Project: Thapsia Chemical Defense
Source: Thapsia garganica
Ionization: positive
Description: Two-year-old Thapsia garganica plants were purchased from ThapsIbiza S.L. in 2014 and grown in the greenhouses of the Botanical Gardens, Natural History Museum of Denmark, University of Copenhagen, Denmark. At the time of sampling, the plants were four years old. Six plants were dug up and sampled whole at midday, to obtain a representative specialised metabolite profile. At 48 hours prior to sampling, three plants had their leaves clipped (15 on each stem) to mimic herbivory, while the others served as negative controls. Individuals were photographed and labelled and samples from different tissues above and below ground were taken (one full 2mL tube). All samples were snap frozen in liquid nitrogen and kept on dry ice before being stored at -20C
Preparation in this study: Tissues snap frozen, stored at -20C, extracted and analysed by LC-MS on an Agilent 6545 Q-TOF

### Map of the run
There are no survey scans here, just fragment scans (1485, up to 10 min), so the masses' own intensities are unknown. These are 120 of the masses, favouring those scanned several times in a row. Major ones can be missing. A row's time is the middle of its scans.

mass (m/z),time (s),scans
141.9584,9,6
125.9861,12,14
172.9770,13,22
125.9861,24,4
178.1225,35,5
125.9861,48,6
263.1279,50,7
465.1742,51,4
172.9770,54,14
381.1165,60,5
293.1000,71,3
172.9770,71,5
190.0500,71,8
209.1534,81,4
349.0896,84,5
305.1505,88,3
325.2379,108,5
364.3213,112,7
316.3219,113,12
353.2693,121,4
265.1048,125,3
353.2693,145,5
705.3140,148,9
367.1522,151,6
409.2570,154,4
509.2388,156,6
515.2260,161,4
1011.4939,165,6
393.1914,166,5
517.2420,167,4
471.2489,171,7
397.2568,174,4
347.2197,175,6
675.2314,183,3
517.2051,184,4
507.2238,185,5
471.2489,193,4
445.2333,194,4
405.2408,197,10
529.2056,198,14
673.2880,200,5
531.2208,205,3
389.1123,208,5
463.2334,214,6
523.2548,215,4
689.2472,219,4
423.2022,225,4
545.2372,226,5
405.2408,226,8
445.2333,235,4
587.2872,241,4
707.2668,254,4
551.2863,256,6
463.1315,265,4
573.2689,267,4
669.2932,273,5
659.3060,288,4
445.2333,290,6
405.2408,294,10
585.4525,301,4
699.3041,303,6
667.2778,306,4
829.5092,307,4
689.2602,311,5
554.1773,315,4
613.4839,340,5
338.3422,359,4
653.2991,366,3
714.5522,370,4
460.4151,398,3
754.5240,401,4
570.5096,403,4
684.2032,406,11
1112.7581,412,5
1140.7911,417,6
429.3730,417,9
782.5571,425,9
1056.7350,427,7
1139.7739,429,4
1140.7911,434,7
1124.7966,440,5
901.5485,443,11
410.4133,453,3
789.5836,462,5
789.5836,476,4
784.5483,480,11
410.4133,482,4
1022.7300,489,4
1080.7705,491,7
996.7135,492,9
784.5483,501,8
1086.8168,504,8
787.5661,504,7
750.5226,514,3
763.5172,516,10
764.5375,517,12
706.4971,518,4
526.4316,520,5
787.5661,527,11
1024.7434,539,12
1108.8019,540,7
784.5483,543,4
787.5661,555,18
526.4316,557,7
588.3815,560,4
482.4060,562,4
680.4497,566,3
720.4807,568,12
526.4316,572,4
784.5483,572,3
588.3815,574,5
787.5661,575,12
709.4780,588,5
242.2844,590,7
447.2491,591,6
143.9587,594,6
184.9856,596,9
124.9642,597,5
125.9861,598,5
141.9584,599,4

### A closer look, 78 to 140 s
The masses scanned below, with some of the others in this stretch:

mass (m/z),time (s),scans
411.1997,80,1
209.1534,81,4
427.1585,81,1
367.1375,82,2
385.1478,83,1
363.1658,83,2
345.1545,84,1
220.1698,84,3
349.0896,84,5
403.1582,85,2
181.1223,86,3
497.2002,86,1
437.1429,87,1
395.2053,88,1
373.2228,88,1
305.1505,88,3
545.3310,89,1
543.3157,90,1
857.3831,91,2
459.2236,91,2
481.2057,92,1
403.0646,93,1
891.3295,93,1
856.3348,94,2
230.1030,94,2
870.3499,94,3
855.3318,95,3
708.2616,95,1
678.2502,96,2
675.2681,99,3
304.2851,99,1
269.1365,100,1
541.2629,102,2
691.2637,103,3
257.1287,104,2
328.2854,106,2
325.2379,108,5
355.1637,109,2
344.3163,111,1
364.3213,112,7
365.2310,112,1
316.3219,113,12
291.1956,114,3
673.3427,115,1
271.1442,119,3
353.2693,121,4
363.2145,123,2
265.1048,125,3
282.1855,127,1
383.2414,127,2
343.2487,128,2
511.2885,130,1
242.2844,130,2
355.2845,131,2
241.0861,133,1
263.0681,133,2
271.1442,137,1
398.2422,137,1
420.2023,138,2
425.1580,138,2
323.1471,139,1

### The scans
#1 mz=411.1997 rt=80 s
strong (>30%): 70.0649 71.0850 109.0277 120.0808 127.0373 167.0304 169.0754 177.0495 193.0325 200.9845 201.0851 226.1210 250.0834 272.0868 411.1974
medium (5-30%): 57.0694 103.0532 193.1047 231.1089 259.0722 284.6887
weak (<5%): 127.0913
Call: Low-mass fragments fit 120.0808 C8H10N+, 71.0850 C5H11+, 70.0649 C4H8N+, 57.0694 C4H9+. Often a marker: 120.0808 (phenylalanine immonium), 70.0649 (proline immonium); isomers are possible.

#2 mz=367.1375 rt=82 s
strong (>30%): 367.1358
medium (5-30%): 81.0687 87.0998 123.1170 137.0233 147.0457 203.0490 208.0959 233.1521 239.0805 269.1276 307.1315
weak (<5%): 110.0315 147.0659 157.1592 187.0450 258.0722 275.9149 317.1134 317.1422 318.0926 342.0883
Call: Tentative composition C16H24NaO8+. This ion alone may not settle the call.

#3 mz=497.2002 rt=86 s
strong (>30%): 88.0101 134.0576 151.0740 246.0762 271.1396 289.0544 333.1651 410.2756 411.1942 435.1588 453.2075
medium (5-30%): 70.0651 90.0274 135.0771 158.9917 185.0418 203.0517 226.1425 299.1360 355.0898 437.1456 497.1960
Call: Precursor loses CO2 to 453.2075. Low-mass fragments fit 70.0651 C4H8N+. Often a marker: 70.0651 (proline immonium); isomers are possible.

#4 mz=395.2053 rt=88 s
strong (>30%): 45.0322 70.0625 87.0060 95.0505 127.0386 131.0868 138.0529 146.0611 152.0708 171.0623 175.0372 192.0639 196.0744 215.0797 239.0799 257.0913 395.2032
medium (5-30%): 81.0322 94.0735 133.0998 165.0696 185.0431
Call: Tentative composition C19H32NaO7+. This ion alone may not settle the call.

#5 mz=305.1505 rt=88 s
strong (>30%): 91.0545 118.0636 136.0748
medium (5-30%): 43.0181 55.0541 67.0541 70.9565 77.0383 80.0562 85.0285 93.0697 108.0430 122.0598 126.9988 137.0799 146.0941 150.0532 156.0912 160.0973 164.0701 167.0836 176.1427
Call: C16H21N2O4+; most likely C16H20N2O4 as [M+H]+. No structure assigned. This scan alone may not settle the call.

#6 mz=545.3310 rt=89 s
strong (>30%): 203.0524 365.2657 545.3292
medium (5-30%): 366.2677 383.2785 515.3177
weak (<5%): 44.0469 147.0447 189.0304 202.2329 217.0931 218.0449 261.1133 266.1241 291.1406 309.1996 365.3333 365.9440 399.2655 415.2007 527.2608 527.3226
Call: Precursor loses CH2O to 515.3177, C6H10O5 to 383.2785, C6H12O6 to 365.2657. Tentative composition C26H50NaO10+.

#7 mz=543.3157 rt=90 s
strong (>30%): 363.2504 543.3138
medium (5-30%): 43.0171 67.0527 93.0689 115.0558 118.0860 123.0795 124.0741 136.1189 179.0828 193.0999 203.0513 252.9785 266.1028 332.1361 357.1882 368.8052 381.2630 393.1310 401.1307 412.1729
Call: Precursor loses C6H12O6 to 363.2504. Low-mass fragments fit 118.0860 C5H12NO2+, 43.0171 C2H3O+.

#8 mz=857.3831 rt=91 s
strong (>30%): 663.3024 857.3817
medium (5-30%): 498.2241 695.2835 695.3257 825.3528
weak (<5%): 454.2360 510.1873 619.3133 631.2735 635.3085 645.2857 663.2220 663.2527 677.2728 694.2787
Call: Precursor loses CH4O to 825.3528, C6H10O5 to 695.3257.

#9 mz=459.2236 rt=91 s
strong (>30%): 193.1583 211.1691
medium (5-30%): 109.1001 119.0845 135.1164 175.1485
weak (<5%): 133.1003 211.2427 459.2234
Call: Precursor loses C12H20O10 to 135.1164. Tentatively CC1=CC(=O)CC(C)(C)C1CCC(C)OC1OC(COC(=O)CC(=O)O)C(O)C(O)C1O or a related isomer (C22H34O10, [M+H]+). Class: Fatty Acyls.

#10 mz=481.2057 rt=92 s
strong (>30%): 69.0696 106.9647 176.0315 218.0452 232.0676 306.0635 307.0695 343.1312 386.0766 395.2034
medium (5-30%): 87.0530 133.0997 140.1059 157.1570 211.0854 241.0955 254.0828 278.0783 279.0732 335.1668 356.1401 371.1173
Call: Appears at about the same time as scan 9, and the two masses fit one molecule, C22H34O10, as [M+H]+ there and [M+Na]+ here. Without that clue: Precursor loses C3H2O3 to 395.2034. Low-mass fragments fit 69.0696 C5H9+.

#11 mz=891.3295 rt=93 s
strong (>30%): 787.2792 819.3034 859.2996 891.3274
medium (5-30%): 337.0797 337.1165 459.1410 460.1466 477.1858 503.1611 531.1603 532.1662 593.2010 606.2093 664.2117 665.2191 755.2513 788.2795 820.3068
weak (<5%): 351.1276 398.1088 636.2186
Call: Precursor loses CH4O to 859.2996. C42H52N4NaO16+; most likely C42H52N4O16 as [M+Na]+. No structure assigned. Class: Tetrapyrroles and derivatives. This ion alone may not settle the call.

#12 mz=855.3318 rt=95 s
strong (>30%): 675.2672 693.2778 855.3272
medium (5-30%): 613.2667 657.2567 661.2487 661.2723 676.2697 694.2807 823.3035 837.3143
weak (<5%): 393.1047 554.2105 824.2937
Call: Precursor loses CH4O to 823.3035, C6H10O5 to 693.2778, C6H12O6 to 675.2672. C41H51N4O16+; most likely C41H50N4O16 as [M+H]+. No structure assigned. Class: Tetrapyrroles and derivatives. This scan alone may not settle the call.

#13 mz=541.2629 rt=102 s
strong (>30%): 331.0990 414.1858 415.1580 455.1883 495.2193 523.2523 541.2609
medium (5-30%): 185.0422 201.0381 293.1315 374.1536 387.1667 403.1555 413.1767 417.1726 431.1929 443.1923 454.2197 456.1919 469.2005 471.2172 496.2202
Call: Precursor loses H2O to 523.2523, C2H6O to 495.2193. Ranked ion formulas (unconfirmed): C25H42NaO11+ 0.54; C26H38N4NaO7+ 0.12. Top candidate: [M+Na]+ of C25H42O11.

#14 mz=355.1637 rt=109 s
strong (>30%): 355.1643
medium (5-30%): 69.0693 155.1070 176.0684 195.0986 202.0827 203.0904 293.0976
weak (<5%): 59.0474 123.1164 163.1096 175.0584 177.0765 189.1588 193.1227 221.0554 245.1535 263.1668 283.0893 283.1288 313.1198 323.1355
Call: Precursor loses CH4O to 323.1355. Low-mass fragments fit 155.1070 C9H15O2+, 123.1164 C9H15+, 69.0693 C5H9+.

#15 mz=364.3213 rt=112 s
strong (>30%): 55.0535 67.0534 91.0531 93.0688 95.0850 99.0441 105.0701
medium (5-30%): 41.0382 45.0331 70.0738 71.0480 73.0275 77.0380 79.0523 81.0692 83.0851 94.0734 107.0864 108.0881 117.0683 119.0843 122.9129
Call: C23H42NO2+; most likely C23H42NO2 as [M]+. No structure assigned. Class: Organonitrogen compounds.

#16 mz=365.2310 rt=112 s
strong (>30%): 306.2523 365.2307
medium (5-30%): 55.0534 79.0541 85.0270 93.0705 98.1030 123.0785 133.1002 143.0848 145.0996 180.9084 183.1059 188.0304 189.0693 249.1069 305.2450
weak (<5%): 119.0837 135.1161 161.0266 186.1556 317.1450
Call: Tentative composition C21H33O5+.

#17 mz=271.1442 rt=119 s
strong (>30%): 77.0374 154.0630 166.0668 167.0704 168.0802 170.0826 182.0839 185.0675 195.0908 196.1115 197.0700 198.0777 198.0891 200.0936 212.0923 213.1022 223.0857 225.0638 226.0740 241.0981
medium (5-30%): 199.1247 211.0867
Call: Precursor loses C2H5NO2 to 196.1115. C16H19N2O2+; most likely C16H18N2O2 as [M+H]+. No structure assigned. This scan alone may not settle the call.

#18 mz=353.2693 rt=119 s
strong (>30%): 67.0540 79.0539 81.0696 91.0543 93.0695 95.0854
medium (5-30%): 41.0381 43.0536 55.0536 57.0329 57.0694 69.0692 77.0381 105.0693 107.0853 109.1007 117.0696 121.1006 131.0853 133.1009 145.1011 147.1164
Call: Probably MG 18:3, C21H36O4, as [M+H]+.

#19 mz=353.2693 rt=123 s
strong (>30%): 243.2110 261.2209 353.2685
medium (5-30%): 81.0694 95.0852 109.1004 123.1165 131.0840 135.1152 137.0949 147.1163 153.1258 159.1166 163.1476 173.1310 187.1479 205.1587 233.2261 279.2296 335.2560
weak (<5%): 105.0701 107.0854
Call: Tentatively the lipid MG 18:3 (C21H36O4, [M+H]+).

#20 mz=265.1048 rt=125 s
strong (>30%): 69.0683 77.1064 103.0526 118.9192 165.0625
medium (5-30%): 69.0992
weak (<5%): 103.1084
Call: Precursor loses C6H10O5 to 103.0526. Tentative composition C12H18NaO5+. This scan alone may not settle the call. Much of the strong signal is not assigned to this ion.

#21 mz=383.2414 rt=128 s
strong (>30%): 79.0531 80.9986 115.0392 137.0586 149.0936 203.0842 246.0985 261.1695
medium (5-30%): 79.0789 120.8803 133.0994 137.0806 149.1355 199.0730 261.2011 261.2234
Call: Tentatively the lipid MG 16:1;O2 (C19H36O6, [M+Na]+). This ion alone may not settle the call.

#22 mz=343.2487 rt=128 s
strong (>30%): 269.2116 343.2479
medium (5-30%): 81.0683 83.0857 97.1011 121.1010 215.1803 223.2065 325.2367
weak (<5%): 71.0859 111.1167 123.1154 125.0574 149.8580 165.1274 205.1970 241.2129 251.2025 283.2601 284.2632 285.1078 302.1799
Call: Precursor loses H2O to 325.2367. C19H35O5+; most likely C19H34O5 as [M+H]+. No structure assigned.
Ranked candidates for C19H34O5 [M+H]+:
  2-(hydroxymethyl)-1,4-dioxacycloicosane-5,20-dione, O=C1CCCCCCCCCCCCCCC(=O)OC(CO)CO1 0.09
  3-hydroxy-1,5-dioxacyclohenicosane-6,21-dione, O=C1CCCCCCCCCCCCCCC(=O)OCC(O)CO1 0.05
  something else 0.86

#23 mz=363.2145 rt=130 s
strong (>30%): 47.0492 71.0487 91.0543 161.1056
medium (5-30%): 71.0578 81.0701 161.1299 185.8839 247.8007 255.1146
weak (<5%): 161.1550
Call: Low-mass fragments fit 91.0543 C7H7+, 81.0701 C6H9+, 47.0492 C2H7O+. Often a marker: 91.0543 (benzyl or tropylium); isomers are possible.

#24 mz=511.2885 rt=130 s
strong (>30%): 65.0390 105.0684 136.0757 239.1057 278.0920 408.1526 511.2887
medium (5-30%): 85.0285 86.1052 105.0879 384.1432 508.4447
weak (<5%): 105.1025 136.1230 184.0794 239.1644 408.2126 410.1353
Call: Low-mass fragments fit 85.0285 C4H5O2+, 65.0390 C5H5+.

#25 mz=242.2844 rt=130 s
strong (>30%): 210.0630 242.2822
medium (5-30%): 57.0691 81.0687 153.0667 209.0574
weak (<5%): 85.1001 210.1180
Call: Ion formula C16H36N+; adduct and structure open. Much of the strong signal is not assigned to this ion.

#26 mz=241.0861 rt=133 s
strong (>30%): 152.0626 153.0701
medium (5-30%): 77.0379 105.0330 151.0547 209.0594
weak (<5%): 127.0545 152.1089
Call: [M+H]+, C15H12O3, COC(=O)c1ccccc1C(=O)c1ccccc1, Methyl 2-benzoylbenzoate [level 2]

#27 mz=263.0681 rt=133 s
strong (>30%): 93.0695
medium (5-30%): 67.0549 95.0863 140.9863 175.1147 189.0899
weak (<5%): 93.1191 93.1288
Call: Elutes with scan 26, and the two masses fit one molecule, C15H12O3, as [M+H]+ there and [M+Na]+ here. The ion is then C15H12NaO3+.

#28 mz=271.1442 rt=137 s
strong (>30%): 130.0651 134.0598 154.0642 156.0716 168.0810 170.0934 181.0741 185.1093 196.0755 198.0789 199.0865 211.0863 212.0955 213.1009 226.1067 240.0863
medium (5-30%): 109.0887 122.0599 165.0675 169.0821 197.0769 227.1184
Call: Tentative composition C16H19N2O2+. This scan alone may not settle the call.

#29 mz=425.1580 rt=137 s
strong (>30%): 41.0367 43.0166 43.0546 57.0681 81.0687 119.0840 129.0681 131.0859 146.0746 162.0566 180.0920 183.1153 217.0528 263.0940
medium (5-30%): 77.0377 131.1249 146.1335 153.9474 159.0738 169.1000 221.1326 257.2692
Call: Tentative composition C22H26NaO7+. This scan alone may not settle the call.

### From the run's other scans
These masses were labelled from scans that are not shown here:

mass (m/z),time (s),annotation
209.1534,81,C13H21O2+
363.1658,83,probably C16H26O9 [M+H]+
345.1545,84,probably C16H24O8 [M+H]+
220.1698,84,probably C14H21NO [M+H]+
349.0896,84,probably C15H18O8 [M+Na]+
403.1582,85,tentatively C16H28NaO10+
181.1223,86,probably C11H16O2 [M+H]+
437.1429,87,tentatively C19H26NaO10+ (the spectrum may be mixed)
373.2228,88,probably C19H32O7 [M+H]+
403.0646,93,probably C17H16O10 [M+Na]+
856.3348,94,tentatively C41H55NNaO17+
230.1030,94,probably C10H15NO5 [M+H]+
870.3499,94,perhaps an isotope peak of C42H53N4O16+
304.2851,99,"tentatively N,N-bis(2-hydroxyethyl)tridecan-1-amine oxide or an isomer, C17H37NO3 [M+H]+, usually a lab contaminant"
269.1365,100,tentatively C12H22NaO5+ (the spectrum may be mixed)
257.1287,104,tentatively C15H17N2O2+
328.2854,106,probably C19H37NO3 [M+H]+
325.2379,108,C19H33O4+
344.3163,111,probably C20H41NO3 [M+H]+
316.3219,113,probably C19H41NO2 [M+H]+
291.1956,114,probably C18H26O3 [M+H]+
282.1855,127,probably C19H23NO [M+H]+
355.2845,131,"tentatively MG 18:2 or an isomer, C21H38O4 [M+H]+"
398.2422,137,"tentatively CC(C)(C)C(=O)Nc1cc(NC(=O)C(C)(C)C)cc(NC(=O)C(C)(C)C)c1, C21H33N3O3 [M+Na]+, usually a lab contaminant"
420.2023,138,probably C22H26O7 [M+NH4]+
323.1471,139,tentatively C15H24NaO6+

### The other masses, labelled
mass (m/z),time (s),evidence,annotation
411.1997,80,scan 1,no label
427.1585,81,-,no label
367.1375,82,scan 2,tentatively C16H24NaO8+
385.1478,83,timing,probably [M+Na]+ of the molecule that gives 363.1658 (C16H26O9)
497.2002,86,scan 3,no label
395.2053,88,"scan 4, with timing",probably [M+Na]+ of the molecule that gives 373.2228 (C19H32O7)
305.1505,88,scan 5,probably C16H20N2O4 [M+H]+
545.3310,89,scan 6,tentatively C26H50NaO10+
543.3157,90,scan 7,no label
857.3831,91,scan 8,no label
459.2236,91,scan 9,"tentatively CC1=CC(=O)CC(C)(C)C1CCC(C)OC1OC(COC(=O)CC(=O)O)C(O)C(O)C1O or an isomer, C22H34O10 [M+H]+"
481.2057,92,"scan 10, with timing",probably [M+Na]+ of the molecule that gives 459.2236 (C22H34O10)
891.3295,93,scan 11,probably C42H52N4O16 [M+Na]+
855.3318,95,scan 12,probably C41H50N4O16 [M+H]+
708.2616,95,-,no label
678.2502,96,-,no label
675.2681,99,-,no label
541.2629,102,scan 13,no label
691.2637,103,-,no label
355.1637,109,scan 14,no label
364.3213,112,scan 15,probably C23H42NO2 [M]+
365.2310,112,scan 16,tentatively C21H33O5+
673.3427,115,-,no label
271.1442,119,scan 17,probably C16H18N2O2 [M+H]+
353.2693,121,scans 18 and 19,"likely MG 18:3, C21H36O4 [M+H]+"
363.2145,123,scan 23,no label
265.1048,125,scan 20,tentatively C12H18NaO5+ (the spectrum may be mixed)
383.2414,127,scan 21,"tentatively MG 16:1;O2, C19H36O6 [M+Na]+"
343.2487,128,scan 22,probably C19H34O5 [M+H]+
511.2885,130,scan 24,no label
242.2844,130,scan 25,probably C16H36N+ (the spectrum may be mixed)
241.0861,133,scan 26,"putatively Methyl 2-benzoylbenzoate, C15H12O3 [M+H]+, usually a lab contaminant"
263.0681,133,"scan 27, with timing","probably [M+Na]+ of the molecule that gives 241.0861 (putatively Methyl 2-benzoylbenzoate), usually a lab contaminant"
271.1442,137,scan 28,tentatively C16H19N2O2+
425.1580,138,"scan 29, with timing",probably [M+Na]+ of the molecule that gives 420.2023 (C22H26O7)

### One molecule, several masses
- At 83 s, 2 masses probably come from one molecule, C16H26O9: 363.1658 [M+H]+ and 385.1478 [M+Na]+.
- At 88 s, 2 masses probably come from one molecule, C19H32O7: 373.2228 [M+H]+ and 395.2053 [M+Na]+.
- At 91 s, 2 masses probably come from one molecule, tentatively CC1=CC(=O)CC(C)(C)C1CCC(C)OC1OC(COC(=O)CC(=O)O)C(O)C(O)C1O or an isomer (C22H34O10): 459.2236 [M+H]+ and 481.2057 [M+Na]+.
- At 133 s, 2 masses probably come from one molecule, putatively Methyl 2-benzoylbenzoate (C15H12O3), usually a lab contaminant: 241.0861 [M+H]+ and 263.0681 [M+Na]+.
- At 138 s, 2 masses probably come from one molecule, C22H26O7: 420.2023 [M+NH4]+ and 425.1580 [M+Na]+.